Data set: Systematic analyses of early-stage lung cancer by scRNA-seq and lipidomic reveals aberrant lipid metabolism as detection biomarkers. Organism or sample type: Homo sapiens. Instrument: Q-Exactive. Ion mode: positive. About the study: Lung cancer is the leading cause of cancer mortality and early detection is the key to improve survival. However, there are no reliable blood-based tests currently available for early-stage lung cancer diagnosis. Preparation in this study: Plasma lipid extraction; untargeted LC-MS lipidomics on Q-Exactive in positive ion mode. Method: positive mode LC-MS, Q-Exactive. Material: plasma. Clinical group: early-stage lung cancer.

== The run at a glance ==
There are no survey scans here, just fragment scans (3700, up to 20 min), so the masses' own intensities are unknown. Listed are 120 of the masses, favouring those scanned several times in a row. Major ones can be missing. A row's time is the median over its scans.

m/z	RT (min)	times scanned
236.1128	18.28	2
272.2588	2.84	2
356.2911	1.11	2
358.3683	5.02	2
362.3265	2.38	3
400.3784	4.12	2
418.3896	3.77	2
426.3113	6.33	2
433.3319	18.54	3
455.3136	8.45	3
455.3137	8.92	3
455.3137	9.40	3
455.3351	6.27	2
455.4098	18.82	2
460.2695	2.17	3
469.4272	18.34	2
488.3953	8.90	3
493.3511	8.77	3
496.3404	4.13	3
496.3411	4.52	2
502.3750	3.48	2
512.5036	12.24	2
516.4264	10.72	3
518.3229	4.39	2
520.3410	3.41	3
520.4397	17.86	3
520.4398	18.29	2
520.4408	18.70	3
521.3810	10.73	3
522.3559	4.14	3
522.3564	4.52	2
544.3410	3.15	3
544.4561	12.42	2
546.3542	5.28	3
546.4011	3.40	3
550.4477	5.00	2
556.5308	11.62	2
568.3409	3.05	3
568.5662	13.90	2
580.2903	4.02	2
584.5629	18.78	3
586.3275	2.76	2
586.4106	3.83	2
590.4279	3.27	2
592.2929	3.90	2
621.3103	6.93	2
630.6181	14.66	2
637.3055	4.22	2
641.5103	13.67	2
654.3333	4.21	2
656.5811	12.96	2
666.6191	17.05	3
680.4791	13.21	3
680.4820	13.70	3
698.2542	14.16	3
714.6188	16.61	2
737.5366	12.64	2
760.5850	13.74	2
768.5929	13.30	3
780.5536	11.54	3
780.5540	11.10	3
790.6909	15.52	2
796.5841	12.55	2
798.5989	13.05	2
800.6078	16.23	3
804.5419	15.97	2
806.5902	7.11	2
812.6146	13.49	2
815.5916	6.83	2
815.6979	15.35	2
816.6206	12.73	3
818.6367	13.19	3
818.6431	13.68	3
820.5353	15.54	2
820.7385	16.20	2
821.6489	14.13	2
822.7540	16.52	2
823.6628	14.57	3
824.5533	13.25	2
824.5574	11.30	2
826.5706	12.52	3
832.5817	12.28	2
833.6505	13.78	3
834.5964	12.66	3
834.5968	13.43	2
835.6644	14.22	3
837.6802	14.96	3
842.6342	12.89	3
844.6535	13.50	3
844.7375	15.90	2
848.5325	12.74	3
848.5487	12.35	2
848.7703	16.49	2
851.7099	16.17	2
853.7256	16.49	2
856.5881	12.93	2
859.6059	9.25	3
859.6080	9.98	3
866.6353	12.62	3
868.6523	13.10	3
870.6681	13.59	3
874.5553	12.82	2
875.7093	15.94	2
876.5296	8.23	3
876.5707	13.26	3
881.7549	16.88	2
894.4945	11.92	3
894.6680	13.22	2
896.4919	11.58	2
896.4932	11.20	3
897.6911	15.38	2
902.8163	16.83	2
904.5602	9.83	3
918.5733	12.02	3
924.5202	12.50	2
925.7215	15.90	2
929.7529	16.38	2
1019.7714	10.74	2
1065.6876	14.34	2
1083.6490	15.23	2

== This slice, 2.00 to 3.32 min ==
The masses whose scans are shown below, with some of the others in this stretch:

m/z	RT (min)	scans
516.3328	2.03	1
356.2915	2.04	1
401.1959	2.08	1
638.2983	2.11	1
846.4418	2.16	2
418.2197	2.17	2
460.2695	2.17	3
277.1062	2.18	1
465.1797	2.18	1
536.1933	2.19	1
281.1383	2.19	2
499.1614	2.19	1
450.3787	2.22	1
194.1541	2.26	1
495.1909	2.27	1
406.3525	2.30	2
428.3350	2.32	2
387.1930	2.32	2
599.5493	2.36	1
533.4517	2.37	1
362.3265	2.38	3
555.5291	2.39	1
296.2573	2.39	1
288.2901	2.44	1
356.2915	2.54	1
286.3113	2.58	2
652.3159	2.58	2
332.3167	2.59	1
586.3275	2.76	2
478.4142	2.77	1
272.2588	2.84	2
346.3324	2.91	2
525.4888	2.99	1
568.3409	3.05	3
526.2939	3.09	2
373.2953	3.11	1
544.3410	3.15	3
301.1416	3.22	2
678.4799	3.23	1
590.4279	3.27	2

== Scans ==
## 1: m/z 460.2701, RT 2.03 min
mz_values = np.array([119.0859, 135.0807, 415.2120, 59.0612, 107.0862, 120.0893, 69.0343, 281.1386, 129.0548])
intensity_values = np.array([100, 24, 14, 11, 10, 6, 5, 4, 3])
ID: Losses from the precursor: C2H7N to 415.2120. Fragments with one fitting formula: 119.0859 C9H11+, 107.0862 C8H11+, 59.0612 C2H7N2+. Formula candidates: C27H34N5O2+, score 0.09. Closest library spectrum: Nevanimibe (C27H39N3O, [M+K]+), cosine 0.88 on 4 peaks; too weak to name it.

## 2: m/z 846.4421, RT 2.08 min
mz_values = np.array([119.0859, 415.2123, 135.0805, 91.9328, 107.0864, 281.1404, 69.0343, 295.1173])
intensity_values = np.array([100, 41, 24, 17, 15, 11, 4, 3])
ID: Fragments with one fitting formula: 119.0859 C9H11+, 107.0864 C8H11+. No confident formula. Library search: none.

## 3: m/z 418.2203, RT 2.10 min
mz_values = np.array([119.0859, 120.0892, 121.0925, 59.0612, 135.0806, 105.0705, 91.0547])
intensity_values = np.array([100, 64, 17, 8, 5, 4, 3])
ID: Fragments with one fitting formula: 119.0859 C9H11+, 59.0612 C2H7N2+. No confident formula. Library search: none.

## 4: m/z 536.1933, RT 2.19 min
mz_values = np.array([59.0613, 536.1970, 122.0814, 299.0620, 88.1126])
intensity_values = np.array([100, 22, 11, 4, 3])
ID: Ion formula probably C23H37Cl3N5O3+. Another ion of the same compound would help confirm this.
Peak assignments: 59.0613 C2H7N2+; 122.0814 C4H12NO3+; 536.1970 C23H37Cl3N5O3+ (precursor)

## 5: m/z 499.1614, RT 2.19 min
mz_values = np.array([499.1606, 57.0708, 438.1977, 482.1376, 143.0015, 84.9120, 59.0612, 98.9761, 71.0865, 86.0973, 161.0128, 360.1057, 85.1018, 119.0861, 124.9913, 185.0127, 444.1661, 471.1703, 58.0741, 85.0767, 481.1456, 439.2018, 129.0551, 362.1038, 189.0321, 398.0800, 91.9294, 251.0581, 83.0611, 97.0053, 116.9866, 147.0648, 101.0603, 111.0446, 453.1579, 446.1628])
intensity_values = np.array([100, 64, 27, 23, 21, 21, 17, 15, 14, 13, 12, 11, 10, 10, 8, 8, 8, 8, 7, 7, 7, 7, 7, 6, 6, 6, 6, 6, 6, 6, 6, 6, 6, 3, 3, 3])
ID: Reads as metal adduct ion.

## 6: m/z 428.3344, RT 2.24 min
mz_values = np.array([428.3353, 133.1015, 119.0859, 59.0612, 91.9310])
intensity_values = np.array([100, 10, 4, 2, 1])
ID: Ion formula probably C22H47NNaO5+. Another ion of the same compound would help confirm this.
Peak assignments: 119.0859 C9H11+; 133.1015 C10H13+; 428.3353 C22H47NNaO5+ (precursor)

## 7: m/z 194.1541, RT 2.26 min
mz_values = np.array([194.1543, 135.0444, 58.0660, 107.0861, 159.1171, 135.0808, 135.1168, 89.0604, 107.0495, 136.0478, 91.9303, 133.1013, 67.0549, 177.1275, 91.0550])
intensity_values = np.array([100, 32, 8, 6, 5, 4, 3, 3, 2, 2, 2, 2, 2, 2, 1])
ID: Likely formula C12H19NO ([M+H]+, ion C12H20NO+).

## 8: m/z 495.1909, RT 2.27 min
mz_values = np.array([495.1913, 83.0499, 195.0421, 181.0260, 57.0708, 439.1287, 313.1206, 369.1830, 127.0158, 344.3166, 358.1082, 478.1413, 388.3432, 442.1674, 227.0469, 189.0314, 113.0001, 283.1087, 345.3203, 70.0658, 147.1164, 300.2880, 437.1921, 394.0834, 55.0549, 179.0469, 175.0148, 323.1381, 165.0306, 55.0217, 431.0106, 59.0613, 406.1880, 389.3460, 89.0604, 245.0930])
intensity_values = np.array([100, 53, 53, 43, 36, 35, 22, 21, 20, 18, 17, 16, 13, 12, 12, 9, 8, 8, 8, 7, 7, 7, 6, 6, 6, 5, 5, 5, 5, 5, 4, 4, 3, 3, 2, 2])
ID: Losses from the precursor: C4H8 to 439.1287. Fragments with one fitting formula: 70.0658 C4H8N+, 59.0613 C2H7N2+, 57.0708 C4H9+, 55.0549 C4H7+. No confident formula. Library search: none.

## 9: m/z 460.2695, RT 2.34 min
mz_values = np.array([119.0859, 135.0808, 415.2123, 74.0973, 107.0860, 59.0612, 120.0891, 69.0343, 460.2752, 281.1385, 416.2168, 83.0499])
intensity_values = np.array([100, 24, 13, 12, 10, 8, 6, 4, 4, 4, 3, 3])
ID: Losses from the precursor: C2H7N to 415.2123. Fragments with one fitting formula: 119.0859 C9H11+, 107.0860 C8H11+, 74.0973 C4H12N+, 59.0612 C2H7N2+. No confident formula. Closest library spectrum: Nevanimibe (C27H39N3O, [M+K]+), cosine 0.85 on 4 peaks; too weak to name it.

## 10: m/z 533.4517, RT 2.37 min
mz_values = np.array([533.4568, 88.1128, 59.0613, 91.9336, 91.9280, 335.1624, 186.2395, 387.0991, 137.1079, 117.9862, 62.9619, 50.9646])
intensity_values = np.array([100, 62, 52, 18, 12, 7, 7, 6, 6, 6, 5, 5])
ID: Ion formula C32H62NaO4+; adduct and structure open. Another ion of the same compound would help confirm this. Some main peaks are unassigned, so the spectrum may be mixed.

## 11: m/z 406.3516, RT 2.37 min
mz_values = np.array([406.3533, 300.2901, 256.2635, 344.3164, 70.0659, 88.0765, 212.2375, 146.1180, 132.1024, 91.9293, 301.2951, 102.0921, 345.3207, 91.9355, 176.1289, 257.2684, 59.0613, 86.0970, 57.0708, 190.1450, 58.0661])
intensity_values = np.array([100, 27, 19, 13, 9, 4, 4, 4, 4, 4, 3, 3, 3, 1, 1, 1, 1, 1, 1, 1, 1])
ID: Tentatively CCCCCCCCCCCCN(CCOCCO)CCOCCOCCO or a related isomer (C22H47NO5, [M+H]+). Likely class: Organonitrogen compounds.
Peak assignments: 57.0708 C4H9+; 70.0659 C4H8N+; 86.0970 C5H12N+; 88.0765 C4H10NO+; 102.0921 C5H12NO+; 132.1024 C6H14NO2+; 146.1180 C7H16NO2+; 176.1289 C8H18NO3+; 212.2375 C14H30N+; 256.2635 C16H34NO+; 300.2901 C18H38NO2+; 344.3164 C20H42NO3+ (loss of C2H6O2); 406.3533 C22H48NO5+ (precursor)

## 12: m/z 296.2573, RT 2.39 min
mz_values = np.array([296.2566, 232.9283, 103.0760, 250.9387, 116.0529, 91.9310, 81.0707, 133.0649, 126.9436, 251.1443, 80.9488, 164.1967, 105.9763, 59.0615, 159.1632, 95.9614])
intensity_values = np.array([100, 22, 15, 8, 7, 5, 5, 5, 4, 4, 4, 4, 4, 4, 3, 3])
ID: Ion formula probably C16H35NNaO2+. Another ion of the same compound would help confirm this.

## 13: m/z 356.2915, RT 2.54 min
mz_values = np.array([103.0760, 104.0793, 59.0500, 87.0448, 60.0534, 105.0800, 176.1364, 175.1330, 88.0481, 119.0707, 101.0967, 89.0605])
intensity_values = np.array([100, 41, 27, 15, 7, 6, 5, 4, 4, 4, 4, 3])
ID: Likely formula C17H36O6 ([M+NH4]+, ion C17H40NO6+). The selected precursor is its M+2 isotope peak.

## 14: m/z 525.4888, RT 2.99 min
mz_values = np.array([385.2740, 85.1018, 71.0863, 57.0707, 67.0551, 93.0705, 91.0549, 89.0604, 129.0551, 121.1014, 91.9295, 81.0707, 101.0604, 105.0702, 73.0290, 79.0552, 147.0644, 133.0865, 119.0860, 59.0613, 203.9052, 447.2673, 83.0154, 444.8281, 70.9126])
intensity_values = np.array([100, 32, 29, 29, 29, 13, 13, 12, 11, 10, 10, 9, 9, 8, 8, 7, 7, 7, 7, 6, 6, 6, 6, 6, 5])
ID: Fragments with one fitting formula: 121.1014 C9H13+, 119.0860 C9H11+, 105.0702 C8H9+, 93.0705 C7H9+, 91.0549 C7H7+, 89.0604 C4H9O2+, 85.1018 C6H13+, 81.0707 C6H9+, 79.0552 C6H7+, 73.0290 C3H5O2+, 71.0863 C5H11+, 67.0551 C5H7+, 59.0613 C2H7N2+, 57.0707 C4H9+. No confident formula. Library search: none.

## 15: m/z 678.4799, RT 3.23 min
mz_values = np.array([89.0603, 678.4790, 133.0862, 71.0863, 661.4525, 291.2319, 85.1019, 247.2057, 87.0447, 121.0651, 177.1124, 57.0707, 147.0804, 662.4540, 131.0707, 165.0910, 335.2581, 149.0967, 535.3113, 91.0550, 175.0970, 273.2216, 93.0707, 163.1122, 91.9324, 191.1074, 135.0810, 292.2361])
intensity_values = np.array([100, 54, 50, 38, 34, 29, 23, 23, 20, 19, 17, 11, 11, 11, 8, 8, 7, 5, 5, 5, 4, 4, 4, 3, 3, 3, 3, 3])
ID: Likely formula C35H64O11 ([M+NH4]+, ion C35H68NO11+). Likely class: Phenol ethers.
Structure candidates for C35H64O11 [M+NH4]+, most likely first: CCCCCCCCCc1ccc(OCCOCCOCCOCCOCCOCCOCCOCCOCCOCCO)cc1 0.29; CCCCCCC(C)(C)c1ccc(OCCOCCOCCOCCOCCOCCOCCOCCOCCOCCO)cc1 0.14; CC(C)C(C)CC(C)(C)c1ccc(OCCOCCOCCOCCOCCOCCOCCOCCOCCOCCO)cc1 0.06; CC(C)CCCCCCc1ccc(OCCOCCOCCOCCOCCOCCOCCOCCOCCOCCO)cc1 0.03; other 0.48
Peak assignments: 57.0707 C4H9+; 71.0863 C5H11+; 85.1019 C6H13+; 87.0447 C4H7O2+; 89.0603 C4H9O2+; 91.0550 C7H7+; 121.0651 C8H9O+; 131.0707 C6H11O3+; 133.0862 C6H13O3+; 147.0804 C10H11O+; 149.0967 C10H13O+; 165.0910 C10H13O2+; 177.1124 C8H17O4+; 247.2057 C17H27O+; 291.2319 C19H31O2+; 335.2581 C21H35O3+; 535.3113 C26H47O11+; 661.4525 C35H65O11+ (loss of NH3); 678.4790 C35H68NO11+ (precursor)

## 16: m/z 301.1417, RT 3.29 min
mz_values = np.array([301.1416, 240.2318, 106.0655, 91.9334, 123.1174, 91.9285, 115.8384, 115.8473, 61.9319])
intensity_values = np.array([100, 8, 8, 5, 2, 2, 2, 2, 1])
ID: Fragments with one fitting formula: 123.1174 C9H15+, 106.0655 C7H8N+. No confident formula. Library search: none.

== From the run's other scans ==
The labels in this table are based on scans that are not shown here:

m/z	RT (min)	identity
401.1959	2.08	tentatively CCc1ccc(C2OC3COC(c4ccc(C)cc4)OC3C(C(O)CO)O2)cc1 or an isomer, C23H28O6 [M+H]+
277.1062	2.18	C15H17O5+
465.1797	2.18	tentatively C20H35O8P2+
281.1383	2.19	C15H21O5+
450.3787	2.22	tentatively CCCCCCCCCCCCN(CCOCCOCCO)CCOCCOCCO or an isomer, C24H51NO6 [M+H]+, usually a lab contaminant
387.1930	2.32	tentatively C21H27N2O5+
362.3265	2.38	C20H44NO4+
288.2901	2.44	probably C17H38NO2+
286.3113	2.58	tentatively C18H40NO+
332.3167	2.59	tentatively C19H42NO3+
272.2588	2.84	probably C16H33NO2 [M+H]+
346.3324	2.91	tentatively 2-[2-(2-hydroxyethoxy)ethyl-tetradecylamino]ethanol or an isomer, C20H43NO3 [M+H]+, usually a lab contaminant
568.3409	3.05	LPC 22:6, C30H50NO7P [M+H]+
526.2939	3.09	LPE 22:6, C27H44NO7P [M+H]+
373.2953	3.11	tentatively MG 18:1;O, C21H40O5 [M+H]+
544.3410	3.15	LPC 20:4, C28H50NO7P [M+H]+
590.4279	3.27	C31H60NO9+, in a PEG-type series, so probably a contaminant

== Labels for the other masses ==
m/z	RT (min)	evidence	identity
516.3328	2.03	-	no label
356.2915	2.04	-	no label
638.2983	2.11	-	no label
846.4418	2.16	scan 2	no label
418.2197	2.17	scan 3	no label
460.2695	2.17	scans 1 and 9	no label
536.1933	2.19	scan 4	tentatively C23H37Cl3N5O3+
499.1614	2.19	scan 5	probably a metal adduct ion
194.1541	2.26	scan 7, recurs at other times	probably C12H19NO [M+H]+ (perhaps background, or a peak's tail)
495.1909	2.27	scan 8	no label
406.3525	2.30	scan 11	tentatively CCCCCCCCCCCCN(CCOCCO)CCOCCOCCO or an isomer, C22H47NO5 [M+H]+, usually a lab contaminant
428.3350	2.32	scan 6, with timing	probably [M+Na]+ of the molecule that gives 406.3525 (tentatively CCCCCCCCCCCCN(CCOCCO)CCOCCOCCO or an isomer), usually a lab contaminant
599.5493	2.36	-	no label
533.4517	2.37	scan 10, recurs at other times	probably C32H62NaO4+ (the spectrum may be mixed) (perhaps background, or a peak's tail)
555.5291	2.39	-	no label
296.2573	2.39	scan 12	tentatively C16H35NNaO2+
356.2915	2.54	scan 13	perhaps an isotope peak of C17H40NO6+
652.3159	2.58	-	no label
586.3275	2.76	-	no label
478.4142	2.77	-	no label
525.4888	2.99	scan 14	no label
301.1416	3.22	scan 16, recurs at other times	no label (perhaps background, or a peak's tail)
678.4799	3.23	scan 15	probably C35H64O11 [M+NH4]+, in a PEG-type series, so probably a contaminant

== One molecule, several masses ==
- At 2.30 min, 2 masses probably come from one molecule, tentatively CCCCCCCCCCCCN(CCOCCO)CCOCCOCCO or an isomer (C22H47NO5), usually a lab contaminant: 406.3525 [M+H]+ and 428.3350 [M+Na]+.